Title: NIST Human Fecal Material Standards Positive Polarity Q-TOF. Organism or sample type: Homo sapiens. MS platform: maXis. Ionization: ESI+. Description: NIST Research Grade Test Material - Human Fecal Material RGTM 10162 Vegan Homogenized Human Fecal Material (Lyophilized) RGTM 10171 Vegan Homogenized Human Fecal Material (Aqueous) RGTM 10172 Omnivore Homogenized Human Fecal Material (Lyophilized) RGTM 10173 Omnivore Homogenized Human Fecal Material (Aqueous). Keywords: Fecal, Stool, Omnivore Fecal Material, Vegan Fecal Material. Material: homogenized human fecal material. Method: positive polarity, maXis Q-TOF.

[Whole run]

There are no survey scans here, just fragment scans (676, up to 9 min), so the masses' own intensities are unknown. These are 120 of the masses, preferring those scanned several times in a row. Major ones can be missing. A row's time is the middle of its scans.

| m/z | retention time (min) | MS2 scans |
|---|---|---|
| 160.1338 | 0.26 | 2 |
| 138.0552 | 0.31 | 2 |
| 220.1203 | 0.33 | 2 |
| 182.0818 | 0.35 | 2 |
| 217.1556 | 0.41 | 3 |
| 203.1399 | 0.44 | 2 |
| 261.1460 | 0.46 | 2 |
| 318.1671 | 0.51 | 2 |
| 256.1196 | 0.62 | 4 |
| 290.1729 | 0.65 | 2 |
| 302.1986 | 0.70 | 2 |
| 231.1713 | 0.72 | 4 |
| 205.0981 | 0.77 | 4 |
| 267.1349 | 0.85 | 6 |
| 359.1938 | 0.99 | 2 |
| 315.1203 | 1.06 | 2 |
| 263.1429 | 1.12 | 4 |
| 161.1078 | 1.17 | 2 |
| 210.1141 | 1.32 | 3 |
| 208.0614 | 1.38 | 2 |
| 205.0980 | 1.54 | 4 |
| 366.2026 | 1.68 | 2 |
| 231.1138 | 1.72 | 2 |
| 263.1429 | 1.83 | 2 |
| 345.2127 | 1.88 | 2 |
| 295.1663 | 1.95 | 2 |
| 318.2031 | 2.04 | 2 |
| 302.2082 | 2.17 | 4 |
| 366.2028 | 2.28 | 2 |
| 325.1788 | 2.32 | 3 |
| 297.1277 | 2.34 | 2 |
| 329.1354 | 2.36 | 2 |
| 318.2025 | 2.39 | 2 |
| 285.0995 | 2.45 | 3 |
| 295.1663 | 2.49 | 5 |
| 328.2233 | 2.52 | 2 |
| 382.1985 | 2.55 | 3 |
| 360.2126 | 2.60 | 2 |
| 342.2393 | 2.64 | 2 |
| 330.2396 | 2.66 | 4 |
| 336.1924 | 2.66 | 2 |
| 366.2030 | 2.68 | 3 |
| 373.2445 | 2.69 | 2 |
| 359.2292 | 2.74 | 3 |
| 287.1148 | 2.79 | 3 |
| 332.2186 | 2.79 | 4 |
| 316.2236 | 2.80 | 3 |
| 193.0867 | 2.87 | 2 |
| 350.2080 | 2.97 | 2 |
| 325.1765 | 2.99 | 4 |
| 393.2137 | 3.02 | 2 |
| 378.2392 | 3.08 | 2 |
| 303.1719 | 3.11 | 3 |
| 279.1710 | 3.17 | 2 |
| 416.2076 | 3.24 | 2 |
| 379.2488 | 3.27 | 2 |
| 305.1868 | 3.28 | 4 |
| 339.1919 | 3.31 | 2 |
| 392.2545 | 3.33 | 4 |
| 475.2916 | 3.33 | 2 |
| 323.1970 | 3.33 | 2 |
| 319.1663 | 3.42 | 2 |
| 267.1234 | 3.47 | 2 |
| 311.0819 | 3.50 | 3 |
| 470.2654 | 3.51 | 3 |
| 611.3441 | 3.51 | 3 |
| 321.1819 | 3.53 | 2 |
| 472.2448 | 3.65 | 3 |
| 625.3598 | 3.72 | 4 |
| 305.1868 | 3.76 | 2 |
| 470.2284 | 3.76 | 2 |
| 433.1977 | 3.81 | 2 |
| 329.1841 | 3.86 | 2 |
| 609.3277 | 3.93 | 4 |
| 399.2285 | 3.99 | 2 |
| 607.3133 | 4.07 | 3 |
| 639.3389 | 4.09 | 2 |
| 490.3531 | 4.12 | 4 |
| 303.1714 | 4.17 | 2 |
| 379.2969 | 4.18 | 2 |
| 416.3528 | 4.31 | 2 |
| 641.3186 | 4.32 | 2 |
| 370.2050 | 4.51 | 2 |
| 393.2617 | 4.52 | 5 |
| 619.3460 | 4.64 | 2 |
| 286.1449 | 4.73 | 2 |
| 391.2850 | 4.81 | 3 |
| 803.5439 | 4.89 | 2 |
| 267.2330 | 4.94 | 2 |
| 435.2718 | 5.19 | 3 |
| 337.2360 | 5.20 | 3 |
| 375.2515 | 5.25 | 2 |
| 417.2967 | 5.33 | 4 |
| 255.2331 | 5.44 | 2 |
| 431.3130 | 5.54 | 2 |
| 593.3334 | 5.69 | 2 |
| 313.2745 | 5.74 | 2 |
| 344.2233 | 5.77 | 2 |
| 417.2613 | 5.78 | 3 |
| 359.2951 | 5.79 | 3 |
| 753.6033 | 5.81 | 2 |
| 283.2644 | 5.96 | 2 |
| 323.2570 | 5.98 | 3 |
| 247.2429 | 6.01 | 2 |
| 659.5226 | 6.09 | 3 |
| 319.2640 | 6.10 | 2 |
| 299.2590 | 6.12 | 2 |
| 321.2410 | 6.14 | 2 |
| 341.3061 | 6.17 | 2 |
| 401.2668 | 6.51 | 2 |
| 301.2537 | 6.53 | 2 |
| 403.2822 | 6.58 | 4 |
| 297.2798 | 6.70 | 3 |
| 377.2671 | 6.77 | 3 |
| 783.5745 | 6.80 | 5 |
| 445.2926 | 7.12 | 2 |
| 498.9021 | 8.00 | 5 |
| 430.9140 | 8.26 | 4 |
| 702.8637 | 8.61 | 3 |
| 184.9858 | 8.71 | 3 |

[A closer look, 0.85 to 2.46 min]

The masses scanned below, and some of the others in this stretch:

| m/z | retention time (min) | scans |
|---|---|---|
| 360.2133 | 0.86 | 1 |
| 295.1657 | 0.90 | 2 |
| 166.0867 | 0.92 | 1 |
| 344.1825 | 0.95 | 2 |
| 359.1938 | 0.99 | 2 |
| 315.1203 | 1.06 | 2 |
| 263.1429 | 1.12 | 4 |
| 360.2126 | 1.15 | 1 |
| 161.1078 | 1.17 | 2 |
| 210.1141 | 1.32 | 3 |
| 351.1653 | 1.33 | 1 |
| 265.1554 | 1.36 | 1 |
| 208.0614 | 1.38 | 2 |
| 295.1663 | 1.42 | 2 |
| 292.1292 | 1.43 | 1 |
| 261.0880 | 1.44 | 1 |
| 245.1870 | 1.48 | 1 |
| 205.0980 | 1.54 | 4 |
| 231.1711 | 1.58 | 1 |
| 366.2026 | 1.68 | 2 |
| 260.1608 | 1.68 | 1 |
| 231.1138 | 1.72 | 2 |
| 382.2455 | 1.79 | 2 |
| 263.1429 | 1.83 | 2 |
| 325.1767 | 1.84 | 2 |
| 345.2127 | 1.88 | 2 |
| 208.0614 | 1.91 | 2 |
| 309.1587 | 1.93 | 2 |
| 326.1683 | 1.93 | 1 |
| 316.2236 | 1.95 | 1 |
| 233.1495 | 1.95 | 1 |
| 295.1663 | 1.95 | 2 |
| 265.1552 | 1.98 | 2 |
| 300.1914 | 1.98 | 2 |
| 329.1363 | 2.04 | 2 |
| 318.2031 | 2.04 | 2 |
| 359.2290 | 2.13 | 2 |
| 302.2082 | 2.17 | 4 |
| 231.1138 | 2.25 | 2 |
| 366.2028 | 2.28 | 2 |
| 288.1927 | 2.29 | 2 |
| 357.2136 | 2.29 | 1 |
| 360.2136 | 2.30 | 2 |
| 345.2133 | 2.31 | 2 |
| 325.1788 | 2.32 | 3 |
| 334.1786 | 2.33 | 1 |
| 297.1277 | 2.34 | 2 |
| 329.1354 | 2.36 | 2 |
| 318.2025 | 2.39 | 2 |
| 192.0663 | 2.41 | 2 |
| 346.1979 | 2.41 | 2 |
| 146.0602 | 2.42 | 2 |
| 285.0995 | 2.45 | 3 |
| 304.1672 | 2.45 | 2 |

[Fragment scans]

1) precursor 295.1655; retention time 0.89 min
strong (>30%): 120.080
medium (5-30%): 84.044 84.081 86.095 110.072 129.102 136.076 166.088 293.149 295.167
C15H23N2O4+; most likely C15H22N2O4 as [M+H]+. No structure assigned. Estimated probability 0.75.
Fragment ions:
295.167 precursor
136.076 C8H10NO+ (loss of C7H13NO3)
129.102 C6H13N2O+ (loss of C9H10O3)
120.080 C8H10N+ (loss of C7H13NO4)
84.081 C5H10N+
84.044 C4H6NO+
Ranked candidates for C15H22N2O4 [M+H]+:
2-(6-aminohexanoylamino)-3-(4-hydroxyphenyl)propanoic acid, NCCCCCC(=O)NC(Cc1ccc(O)cc1)C(=O)O (0.14)
H-Leu-Tyr-OH, CC(C)CC(N)C(=O)NC(Cc1ccc(O)cc1)C(=O)O (0.13)
Ile-Tyr, CCC(C)C(N)C(=O)NC(Cc1ccc(O)cc1)C(=O)O (0.04)
none of these (0.69)

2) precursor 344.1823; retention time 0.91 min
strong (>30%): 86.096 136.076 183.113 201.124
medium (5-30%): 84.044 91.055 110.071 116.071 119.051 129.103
Best ion formula, uncertain: C15H26N3O6+. The call may need more than this one scan. Estimated probability 0.62.
Fragment ions:
201.124 C9H17N2O3+ (loss of C6H9NO3)
183.113 C9H15N2O2+ (loss of C6H11NO4)
136.076 C8H10NO+
129.103 C6H13N2O+
116.071 C5H10NO2+
110.071 C5H8N3+
91.055 C7H7+
86.096 C5H12N+
84.044 C4H6NO+

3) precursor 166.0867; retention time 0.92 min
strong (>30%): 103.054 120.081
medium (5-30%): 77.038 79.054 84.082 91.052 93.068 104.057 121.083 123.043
C9H11NO2, seen as [M+H]+. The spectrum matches Phenylalanine, NC(Cc1ccccc1)C(=O)O (MSI level 2).
Fragment ions:
120.081 C8H10N+ phenylalanine immonium
103.054 C8H7+ (loss of CH5NO2)
79.054 C6H7+ (*c1ccccc1)

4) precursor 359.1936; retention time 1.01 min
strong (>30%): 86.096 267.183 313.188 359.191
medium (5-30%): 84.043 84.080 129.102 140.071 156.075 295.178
Precursor loses CH2O2 to 313.188, CH2O2 + H2O to 295.178. Small ions: 140.071 C7H10NO2+, 86.096 C5H12N+, 84.080 C5H10N+. Commonly read as 86.096 (leucine or isoleucine immonium), 84.080 (lysine or pipecolate immonium), though other structures fit. Candidate ion formulas, none certain: C15H27N4O6+, score 0.45. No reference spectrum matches.

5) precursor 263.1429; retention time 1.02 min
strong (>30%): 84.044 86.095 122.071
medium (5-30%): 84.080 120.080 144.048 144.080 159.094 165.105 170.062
Small ions: 84.080 C5H10N+. Formula: undetermined. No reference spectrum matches.

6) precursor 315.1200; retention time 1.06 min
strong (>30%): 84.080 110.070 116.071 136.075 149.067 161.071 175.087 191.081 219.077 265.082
Best ion formula, uncertain: C13H19N2O7+. Estimated probability 0.70.
Fragment ions:
265.082 C12H13N2O5+
219.077 C11H11N2O3+
191.081 C10H11N2O2+ (loss of C3H8O5)
175.087 C10H11N2O+ (loss of C3H8O6)
161.071 C9H9N2O+ (loss of C4H10O6)
116.071 C5H10NO2+ (loss of C8H9NO5)
Ranked candidates for C13H18N2O7 [M+H]+:
COC1=C(NC(CO)C(=O)O)CC(CO)=CC1=NCC(=O)O (0.08)
COC1=C(NC=CCO)CC(O)(C(=O)O)CC1=NCC(=O)O (in silico) (0.03)
none of these (0.89)

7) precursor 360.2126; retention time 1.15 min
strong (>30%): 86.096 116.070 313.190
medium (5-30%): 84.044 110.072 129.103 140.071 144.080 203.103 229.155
C16H30N3O6+; most likely C16H29N3O6 as [M+H]+. No structure assigned. Estimated probability 0.72.
Fragment ions:
229.155 C11H21N2O3+ (loss of C5H9NO3)
203.103 C8H15N2O4+ (loss of C8H15NO2)
144.080 C10H10N+
140.071 C7H10NO2+
129.103 C6H13N2O+
116.070 C5H10NO2+
110.072 C5H8N3+
86.096 C5H12N+
84.044 C4H6NO+

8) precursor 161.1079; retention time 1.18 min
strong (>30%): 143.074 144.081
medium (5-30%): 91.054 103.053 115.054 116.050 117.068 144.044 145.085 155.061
Likely Tryptamine, NCCc1c[nH]c2ccccc12 (C10H12N2, [M+H]+). Estimated probability 0.83. Likely class: Indoles and derivatives.
Fragment ions:
144.081 C10H10N+ (loss of NH3)
143.074 C10H9N+•
116.050 C8H6N+ (loss of C2H7N)
115.054 C9H7+ (loss of CH6N2)
103.053 C8H7+ (loss of C2H6N2)
91.054 C7H7+ (loss of C3H6N2)
Ranked candidates for C10H12N2 [M+H]+:
Tryptamine, NCCc1c[nH]c2ccccc12 (0.83)
none of these (0.17)

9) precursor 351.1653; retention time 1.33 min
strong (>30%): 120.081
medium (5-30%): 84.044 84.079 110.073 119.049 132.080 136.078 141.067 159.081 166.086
Small ions: 120.081 C8H10N+, 84.044 C4H6NO+. Commonly read as 120.081 (phenylalanine immonium), though other structures fit. Formula: undetermined. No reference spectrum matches.

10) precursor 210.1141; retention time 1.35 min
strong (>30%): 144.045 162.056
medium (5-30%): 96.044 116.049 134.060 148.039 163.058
Composition C11H16NO3+; not identified further. Estimated probability 0.99.
Fragment ions:
162.056 C9H8NO2+
148.039 C8H6NO2+
144.045 C9H6NO+
134.060 C8H8NO+ (loss of C3H8O2)
116.049 C8H6N+
96.044 C5H6NO+ (loss of C6H10O2)

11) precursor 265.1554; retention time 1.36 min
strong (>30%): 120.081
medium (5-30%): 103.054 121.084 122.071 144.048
[M+H]+ of C14H20N2O3; probably Phenylalanylvaline, CC(C)C(NC(=O)C(N)Cc1ccccc1)C(=O)O or a near isomer. Estimated probability 0.75. Likely class: Carboxylic acids and derivatives.
Fragment ions:
120.081 C8H10N+ (loss of C6H11NO3)
103.054 C8H7+ (loss of C6H14N2O3)

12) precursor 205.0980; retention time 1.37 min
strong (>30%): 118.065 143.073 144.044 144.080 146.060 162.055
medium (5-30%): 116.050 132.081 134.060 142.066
Tentatively Tryptophan, NC(Cc1c[nH]c2ccccc12)C(=O)O (C11H12N2O2, [M+H]+). Estimated probability 0.66.
Fragment ions:
162.055 C9H8NO2+ (loss of C2H5N)
146.060 C9H8NO+ (loss of C2H5NO)
144.080 C10H10N+ (loss of CH3NO2)
144.044 C9H6NO+ (loss of C2H7NO)
143.073 C10H9N+•
142.066 C10H8N+ (loss of CH5NO2)
134.060 C8H8NO+ (loss of C3H5NO)
132.081 C9H10N+ (loss of C2H3NO2)
118.065 C8H8N+ (loss of C3H5NO2)
116.050 C8H6N+ (loss of C3H7NO2)
Ranked candidates for C11H12N2O2 [M+H]+:
Tryptophan, NC(Cc1c[nH]c2ccccc12)C(=O)O (0.66)
none of these (0.34)

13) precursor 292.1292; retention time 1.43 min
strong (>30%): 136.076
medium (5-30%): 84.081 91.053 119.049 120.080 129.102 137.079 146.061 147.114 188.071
Composition C14H18N3O4+; not identified further. Estimated probability 0.93. Likely class: Carboxylic acids and derivatives.
Fragment ions:
188.071 C11H10NO2+ (loss of C3H8N2O2)
146.061 C9H8NO+ (loss of C5H10N2O3)
136.076 C8H10NO+ (loss of C6H8N2O3)
129.102 C6H13N2O+ (loss of C8H5NO3)
120.080 C8H10N+ (loss of C6H8N2O4)
119.049 C8H7O+ (loss of C6H11N3O3)
91.053 C7H7+
84.081 C5H10N+

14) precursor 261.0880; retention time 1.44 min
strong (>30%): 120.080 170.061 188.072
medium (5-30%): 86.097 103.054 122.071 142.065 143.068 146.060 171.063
Best ion formula, uncertain: C13H13N2O4+. Estimated probability 0.59.
Fragment ions:
188.072 C11H10NO2+ (loss of C2H3NO2)
170.061 C11H8NO+ (loss of C2H5NO3)
146.060 C9H8NO+ (loss of C4H5NO3)
142.065 C10H8N+ (loss of C3H5NO4)
120.080 C8H10N+ (loss of C5H3NO4)
103.054 C8H7+ (loss of C5H6N2O4)
Ranked candidates for C13H12N2O4 [M+H]+:
O=CC(=O)NC(Cc1c[nH]c2ccccc12)C(=O)O (in silico) (0.17)
none of these (0.83)

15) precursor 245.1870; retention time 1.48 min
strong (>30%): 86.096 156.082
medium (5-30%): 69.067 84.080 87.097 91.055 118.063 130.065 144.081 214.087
C12H25N2O3+; most likely C12H24N2O3 as [M+H]+. No structure assigned. Estimated probability 0.88.
Fragment ions:
130.065 C9H8N+
91.055 C7H7+
86.096 C5H12N+ (loss of C7H13NO3)
Ranked candidates for C12H24N2O3 [M+H]+:
H-Leu-Ile-OH, CCC(C)C(NC(=O)C(N)CC(C)C)C(=O)O (0.20)
H-Ile-Leu-OH, CCC(C)C(N)C(=O)NC(CC(C)C)C(=O)O (0.05)
Leucylleucine, CC(C)CC(N)C(=O)NC(CC(C)C)C(=O)O (0.05)
none of these (0.70)

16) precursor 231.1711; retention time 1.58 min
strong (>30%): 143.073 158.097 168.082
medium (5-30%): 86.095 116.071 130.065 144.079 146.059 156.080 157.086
Best ion formula, uncertain: C11H23N2O3+. The call may need more than this one scan. Some main peaks are unassigned, so the spectrum may be mixed.

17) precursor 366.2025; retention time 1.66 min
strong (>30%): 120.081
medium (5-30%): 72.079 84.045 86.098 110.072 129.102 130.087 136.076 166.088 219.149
C18H28N3O5+; most likely C18H27N3O5 as [M+H]+. No structure assigned. Estimated probability 0.87.
Fragment ions:
219.149 C13H19N2O+ (loss of C5H9NO4)
136.076 C8H10NO+
130.087 C6H12NO2+
129.102 C6H13N2O+
120.081 C8H10N+
110.072 C5H8N3+
84.045 C4H6NO+

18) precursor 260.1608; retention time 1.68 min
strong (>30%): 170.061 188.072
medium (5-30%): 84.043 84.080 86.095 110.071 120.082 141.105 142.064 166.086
Small ions: 110.071 C5H8N3+. Commonly read as 110.071 (histidine immonium), though other structures fit. Formula: undetermined. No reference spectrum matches.

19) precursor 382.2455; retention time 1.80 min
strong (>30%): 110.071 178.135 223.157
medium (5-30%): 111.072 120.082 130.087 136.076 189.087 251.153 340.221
[M+H]+ of C18H31N5O4; a weak lead is CCC(C)C(NC(=O)C(Cc1cnc[nH]1)NC(=O)C(N)CC(C)C)C(=O)O or something close to it. Estimated probability 0.51.
Fragment ions:
189.087 C7H13N2O4+ (loss of C11H19N3)
178.135 C10H16N3+
136.076 C8H10NO+
110.071 C5H8N3+

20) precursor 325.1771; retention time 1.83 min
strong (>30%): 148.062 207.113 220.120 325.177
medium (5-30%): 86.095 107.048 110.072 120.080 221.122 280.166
Likely calcium adduct ion: CaC12H31NO6+. Estimated probability 0.54.

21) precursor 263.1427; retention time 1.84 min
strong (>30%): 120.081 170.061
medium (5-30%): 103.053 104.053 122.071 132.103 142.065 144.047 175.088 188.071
Small ions: 132.103 C6H14NO2+. Formula: undetermined. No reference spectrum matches.

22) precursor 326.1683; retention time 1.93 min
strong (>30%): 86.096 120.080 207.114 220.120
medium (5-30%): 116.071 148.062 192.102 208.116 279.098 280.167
Small ions: 116.071 C5H10NO2+, 86.096 C5H12N+. Commonly read as 86.096 (leucine or isoleucine immonium), though other structures fit. Formula: undetermined. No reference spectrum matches.

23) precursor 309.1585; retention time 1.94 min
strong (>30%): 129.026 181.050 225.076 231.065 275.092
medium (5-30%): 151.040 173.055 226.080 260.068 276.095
Formula: undetermined. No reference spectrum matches.

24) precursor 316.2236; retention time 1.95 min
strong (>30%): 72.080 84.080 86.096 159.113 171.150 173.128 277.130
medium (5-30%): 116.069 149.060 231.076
Best ion formula, uncertain: C15H30N3O4+. Estimated probability 0.65.
Fragment ions:
173.128 C8H17N2O2+ (loss of C7H13NO2)
159.113 C7H15N2O2+ (loss of C8H15NO2)
149.060 C9H9O2+
86.096 C5H12N+
72.080 C4H10N+

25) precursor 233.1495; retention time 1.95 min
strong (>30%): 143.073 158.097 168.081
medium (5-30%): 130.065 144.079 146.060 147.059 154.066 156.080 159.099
Formula: undetermined. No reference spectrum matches.

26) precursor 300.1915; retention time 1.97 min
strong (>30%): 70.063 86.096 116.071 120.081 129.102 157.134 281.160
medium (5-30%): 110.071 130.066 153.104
Best ion formula, uncertain: C14H26N3O4+. A better scan would help confirm this. Estimated probability 0.77.
Fragment ions:
157.134 C8H17N2O+ (loss of C6H9NO3)
130.066 C9H8N+
129.102 C6H13N2O+ (loss of C8H13NO3)
120.081 C8H10N+ (loss of C6H16N2O4)
116.071 C5H10NO2+ (loss of C9H16N2O2)
110.071 C5H8N3+ (loss of C9H18O4)
86.096 C5H12N+
Ranked candidates for C14H25N3O4 [M+H]+:
Leu-Ala-Pro, CC(C)CC(N)C(=O)NC(C)C(=O)N1CCCC1C(=O)O (0.16)
Ala-Ile-Pro, CCC(C)C(NC(=O)C(C)N)C(=O)N1CCCC1C(=O)O (0.10)
Ile-Ala-Pro, CCC(C)C(N)C(=O)NC(C)C(=O)N1CCCC1C(=O)O (0.08)
Ala-Leu-Pro, CC(C)CC(NC(=O)C(C)N)C(=O)N1CCCC1C(=O)O (0.06)
none of these (0.60)

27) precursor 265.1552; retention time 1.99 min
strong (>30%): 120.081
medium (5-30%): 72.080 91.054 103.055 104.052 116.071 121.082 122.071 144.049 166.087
Level 3: related to the [M+H]+ ion of Tyrosyl-Valine, CC(C)C(NC(=O)C(N)Cc1ccc(O)cc1)C(=O)O, with -O (-15.9949 Da). Formula C14H20N2O3, [M+H]+. The formula is firmer than the structure.
Fragment ions:
166.087 C9H12NO2+ (loss of C5H9NO)
120.081 C8H10N+ (loss of C6H11NO3)
116.071 C5H10NO2+ (loss of C9H11NO)
103.055 C8H7+ (loss of C6H14N2O3)
91.054 C7H7+ (loss of C7H14N2O3)
72.080 C4H10N+ (loss of C10H11NO3)

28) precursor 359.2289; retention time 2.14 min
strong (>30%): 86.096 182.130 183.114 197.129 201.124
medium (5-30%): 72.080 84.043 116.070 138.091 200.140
[M+H]+ of C16H30N4O5; a weak lead is Gln-Val-Leu, CC(C)CC(NC(=O)C(NC(=O)C(N)CCC(N)=O)C(C)C)C(=O)O or something close to it. Estimated probability 0.51.
Fragment ions:
201.124 C9H17N2O3+ (loss of C7H14N2O2)
200.140 C9H18N3O2+ (loss of C7H13NO3)
197.129 C10H17N2O2+ (loss of C6H14N2O3)
183.114 C9H15N2O2+ (loss of C7H16N2O3)
182.130 C9H16N3O+ (loss of C7H15NO4)
138.091 C8H12NO+
116.070 C5H10NO2+
86.096 C5H12N+
72.080 C4H10N+
Ranked candidates for C16H30N4O5 [M+H]+:
Gln-Val-Leu, CC(C)CC(NC(=O)C(NC(=O)C(N)CCC(N)=O)C(C)C)C(=O)O (0.33)
Gln-Val-Ile, CCC(C)C(NC(=O)C(NC(=O)C(N)CCC(N)=O)C(C)C)C(=O)O (0.12)
none of these (0.55)

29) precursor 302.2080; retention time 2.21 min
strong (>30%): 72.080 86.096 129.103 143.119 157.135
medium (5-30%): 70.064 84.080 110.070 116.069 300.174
Best ion formula, uncertain: C14H28N3O4+. Estimated probability 0.55.
Fragment ions:
143.119 C7H15N2O+ (loss of C7H13NO3)
129.103 C6H13N2O+ (loss of C8H15NO3)
86.096 C5H12N+
84.080 C5H10N+
Ranked candidates for C14H27N3O4 [M+H]+:
Val-Ala-Leu, CC(C)CC(NC(=O)C(C)NC(=O)C(N)C(C)C)C(=O)O (0.11)
Ala-Val-Leu, CC(C)CC(NC(=O)C(NC(=O)C(C)N)C(C)C)C(=O)O (0.05)
Val-Ala-Ile, CCC(C)C(NC(=O)C(C)NC(=O)C(N)C(C)C)C(=O)O (0.05)
Gly-Ile-Ile, CCC(C)C(NC(=O)C(NC(=O)CN)C(C)CC)C(=O)O (0.05)
Ala-Ile-Val, CCC(C)C(NC(=O)C(C)N)C(=O)NC(C(=O)O)C(C)C (0.05)
none of these (0.69)

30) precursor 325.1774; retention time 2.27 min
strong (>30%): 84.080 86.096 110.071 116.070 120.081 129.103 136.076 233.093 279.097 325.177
Best ion formula, uncertain: C16H25N2O5+. A better scan would help confirm this. Estimated probability 0.73.
Fragment ions:
325.177 precursor
136.076 C8H10NO+ (loss of C8H15NO4)
129.103 C6H13N2O+ (loss of C10H12O4)
120.081 C8H10N+
116.070 C5H10NO2+
86.096 C5H12N+
84.080 C5H10N+

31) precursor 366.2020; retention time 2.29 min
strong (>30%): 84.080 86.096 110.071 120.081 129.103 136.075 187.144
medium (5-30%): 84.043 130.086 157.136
C18H28N3O5+; most likely C18H27N3O5 as [M+H]+. No structure assigned. Estimated probability 0.94.
Fragment ions:
187.144 C9H19N2O2+ (loss of C9H9NO3)
136.075 C8H10NO+
130.086 C6H12NO2+
129.103 C6H13N2O+
120.081 C8H10N+
110.071 C5H8N3+
86.096 C5H12N+
84.080 C5H10N+
Ranked candidates for C18H27N3O5 [M+H]+:
Leu-Phe-Ser, CC(C)CC(N)C(=O)NC(Cc1ccccc1)C(=O)NC(CO)C(=O)O (0.15)
Leu-Ser-Phe, CC(C)CC(N)C(=O)NC(CO)C(=O)NC(Cc1ccccc1)C(=O)O (0.04)
none of these (0.81)

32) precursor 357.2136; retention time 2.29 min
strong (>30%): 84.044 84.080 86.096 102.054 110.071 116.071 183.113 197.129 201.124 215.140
Small ions: 116.071 C5H10NO2+, 102.054 C4H8NO2+, 86.096 C5H12N+, 84.080 C5H10N+, 84.044 C4H6NO+. Commonly read as 86.096 (leucine or isoleucine immonium), 84.080 (lysine or pipecolate immonium), 84.044 (glutamate or glutamine fragment), though other structures fit. Candidate ion formulas, none certain: C16H29N4O5+, score 0.23. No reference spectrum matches.

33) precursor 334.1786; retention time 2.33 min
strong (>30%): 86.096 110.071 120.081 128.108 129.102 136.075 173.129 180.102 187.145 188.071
Best ion formula, uncertain: C14H28N3O4S+. A better scan would help confirm this. Estimated probability 0.65.
Fragment ions:
187.145 C9H19N2O2+ (loss of C5H9NO2S)
180.102 C10H14NO2+
173.129 C8H17N2O2+ (loss of C6H11NO2S)
136.075 C8H10NO+
129.102 C6H13N2O+
120.081 C8H10N+
110.071 C5H8N3+
86.096 C5H12N+

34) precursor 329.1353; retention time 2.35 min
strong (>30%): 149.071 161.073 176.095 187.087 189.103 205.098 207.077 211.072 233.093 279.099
Likely calcium adduct ion: CaC10H27NO8+. Estimated probability 0.52.

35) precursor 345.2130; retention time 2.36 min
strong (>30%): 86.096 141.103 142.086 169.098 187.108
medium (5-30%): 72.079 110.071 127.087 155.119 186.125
[M+H]+ of C15H28N4O5; a weak lead is Leu-Asn-Val, CC(C)CC(N)C(=O)NC(CC(N)=O)C(=O)NC(C(=O)O)C(C)C or something close to it. Estimated probability 0.51.
Fragment ions:
187.108 C8H15N2O3+ (loss of C7H14N2O2)
169.098 C8H13N2O2+ (loss of C7H16N2O3)
142.086 C7H12NO2+
141.103 C7H13N2O+
127.087 C6H11N2O+
110.071 C5H8N3+
86.096 C5H12N+

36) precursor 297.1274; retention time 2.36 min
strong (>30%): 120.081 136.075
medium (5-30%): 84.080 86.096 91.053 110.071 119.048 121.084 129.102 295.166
[M+H]+ of C14H20N2O3S; a weak lead is H-Phe-Met-OH, CSCCC(NC(=O)C(N)Cc1ccccc1)C(=O)O or something close to it. Estimated probability 0.67.
Fragment ions:
136.075 C8H10NO+ (loss of C6H11NO2S)
129.102 C6H13N2O+ (loss of C8H8O2S)
120.081 C8H10N+ (loss of C6H11NO3S)
119.048 C8H7O+ (loss of C6H14N2O2S)
86.096 C5H12N+
84.080 C5H10N+

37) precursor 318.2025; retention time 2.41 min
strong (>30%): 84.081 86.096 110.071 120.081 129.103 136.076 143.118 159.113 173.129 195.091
C14H28N3O5+; most likely C14H27N3O5 as [M+H]+. No structure assigned. A better scan would help confirm this. Estimated probability 0.80.
Fragment ions:
173.129 C8H17N2O2+ (loss of C6H11NO3)
159.113 C7H15N2O2+ (loss of C7H13NO3)
143.118 C7H15N2O+ (loss of C7H13NO4)
136.076 C8H10NO+
129.103 C6H13N2O+ (loss of C8H15NO4)
120.081 C8H10N+
110.071 C5H8N3+
86.096 C5H12N+
84.081 C5H10N+
Ranked candidates for C14H27N3O5 [M+H]+:
Ser-Val-Ile, CCC(C)C(NC(=O)C(NC(=O)C(N)CO)C(C)C)C(=O)O (0.05)
Ser-Ile-Val, CCC(C)C(NC(=O)C(N)CO)C(=O)NC(C(=O)O)C(C)C (0.05)
Leu-Ser-Val, CC(C)CC(N)C(=O)NC(CO)C(=O)NC(C(=O)O)C(C)C (0.04)
Ser-Leu-Val, CC(C)CC(NC(=O)C(N)CO)C(=O)NC(C(=O)O)C(C)C (0.03)
Ser-Val-Leu, CC(C)CC(NC(=O)C(NC(=O)C(N)CO)C(C)C)C(=O)O (0.03)
none of these (0.80)

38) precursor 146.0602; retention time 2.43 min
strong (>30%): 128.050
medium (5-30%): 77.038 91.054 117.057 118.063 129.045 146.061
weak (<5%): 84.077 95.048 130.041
Composition C9H8NO+; not identified further. May be an in-source fragment. Estimated probability 1.00.
Fragment ions:
146.061 precursor
128.050 C9H6N+ (loss of H2O)
117.057 C8H7N+•
91.054 C7H7+ (loss of C2HNO)
77.038 C6H5+ (loss of C3H3NO)

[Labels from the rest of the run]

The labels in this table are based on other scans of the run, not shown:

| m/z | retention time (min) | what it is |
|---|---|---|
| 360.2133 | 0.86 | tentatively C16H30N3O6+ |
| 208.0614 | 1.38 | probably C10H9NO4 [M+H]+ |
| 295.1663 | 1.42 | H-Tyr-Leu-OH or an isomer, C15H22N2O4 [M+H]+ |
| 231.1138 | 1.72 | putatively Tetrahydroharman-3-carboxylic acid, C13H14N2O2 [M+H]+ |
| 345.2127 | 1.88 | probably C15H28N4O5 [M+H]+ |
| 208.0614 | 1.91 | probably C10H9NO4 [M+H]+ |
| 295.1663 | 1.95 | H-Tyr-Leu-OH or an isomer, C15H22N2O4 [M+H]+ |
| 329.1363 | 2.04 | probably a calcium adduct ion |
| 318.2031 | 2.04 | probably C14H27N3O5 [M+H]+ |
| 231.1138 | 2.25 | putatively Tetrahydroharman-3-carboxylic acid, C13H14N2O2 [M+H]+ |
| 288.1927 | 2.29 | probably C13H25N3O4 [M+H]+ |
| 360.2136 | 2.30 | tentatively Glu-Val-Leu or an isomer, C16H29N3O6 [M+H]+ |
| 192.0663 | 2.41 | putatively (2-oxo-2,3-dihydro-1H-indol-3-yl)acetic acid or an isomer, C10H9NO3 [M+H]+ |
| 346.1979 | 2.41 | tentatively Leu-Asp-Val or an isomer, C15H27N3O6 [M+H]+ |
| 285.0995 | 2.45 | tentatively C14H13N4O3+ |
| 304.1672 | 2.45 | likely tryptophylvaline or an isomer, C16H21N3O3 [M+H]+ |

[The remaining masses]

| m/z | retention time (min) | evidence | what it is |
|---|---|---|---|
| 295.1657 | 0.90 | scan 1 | probably C15H22N2O4 [M+H]+ |
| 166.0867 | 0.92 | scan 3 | putatively Phenylalanine, C9H11NO2 [M+H]+ |
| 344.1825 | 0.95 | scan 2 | tentatively C15H26N3O6+ |
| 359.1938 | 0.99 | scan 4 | no label |
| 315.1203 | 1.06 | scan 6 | tentatively C13H19N2O7+ |
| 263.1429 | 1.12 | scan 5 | no label |
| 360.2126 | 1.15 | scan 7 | probably C16H29N3O6 [M+H]+ |
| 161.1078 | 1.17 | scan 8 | likely Tryptamine, C10H12N2 [M+H]+ |
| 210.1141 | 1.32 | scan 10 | C11H16NO3+ |
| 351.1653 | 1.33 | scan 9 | no label |
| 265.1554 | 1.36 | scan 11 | likely Phenylalanylvaline or an isomer, C14H20N2O3 [M+H]+ |
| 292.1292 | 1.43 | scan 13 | C14H18N3O4+ |
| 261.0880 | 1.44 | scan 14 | tentatively C13H13N2O4+ |
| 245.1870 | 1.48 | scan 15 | probably C12H24N2O3 [M+H]+ |
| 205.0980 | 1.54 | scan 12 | tentatively Tryptophan, C11H12N2O2 [M+H]+ |
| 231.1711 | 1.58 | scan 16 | tentatively C11H23N2O3+ (the spectrum may be mixed) |
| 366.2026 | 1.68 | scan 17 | probably C18H27N3O5 [M+H]+ |
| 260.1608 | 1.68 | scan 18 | no label |
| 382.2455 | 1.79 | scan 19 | tentatively CCC(C)C(NC(=O)C(Cc1cnc[nH]1)NC(=O)C(N)CC(C)C)C(=O)O or an isomer, C18H31N5O4 [M+H]+ |
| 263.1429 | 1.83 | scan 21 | no label |
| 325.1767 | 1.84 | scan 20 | probably a calcium adduct ion |
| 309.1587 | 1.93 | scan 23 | no label |
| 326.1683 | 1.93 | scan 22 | no label |
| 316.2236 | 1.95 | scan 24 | tentatively C15H30N3O4+ |
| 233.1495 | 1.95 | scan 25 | no label |
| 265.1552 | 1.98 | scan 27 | probably C14H20N2O3 [M+H]+ |
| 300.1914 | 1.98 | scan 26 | tentatively C14H26N3O4+ |
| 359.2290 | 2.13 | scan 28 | tentatively Gln-Val-Leu or an isomer, C16H30N4O5 [M+H]+ |
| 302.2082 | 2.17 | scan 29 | tentatively C14H28N3O4+ |
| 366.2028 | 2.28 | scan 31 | probably C18H27N3O5 [M+H]+ |
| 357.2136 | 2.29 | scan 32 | no label |
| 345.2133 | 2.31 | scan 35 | tentatively Leu-Asn-Val or an isomer, C15H28N4O5 [M+H]+ |
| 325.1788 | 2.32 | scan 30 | tentatively C16H25N2O5+ |
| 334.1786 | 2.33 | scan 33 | tentatively C14H28N3O4S+ |
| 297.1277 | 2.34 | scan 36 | tentatively H-Phe-Met-OH or an isomer, C14H20N2O3S [M+H]+ |
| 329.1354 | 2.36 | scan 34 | probably a calcium adduct ion |
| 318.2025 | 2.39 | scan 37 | probably C14H27N3O5 [M+H]+ |
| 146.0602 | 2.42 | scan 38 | C9H8NO+ |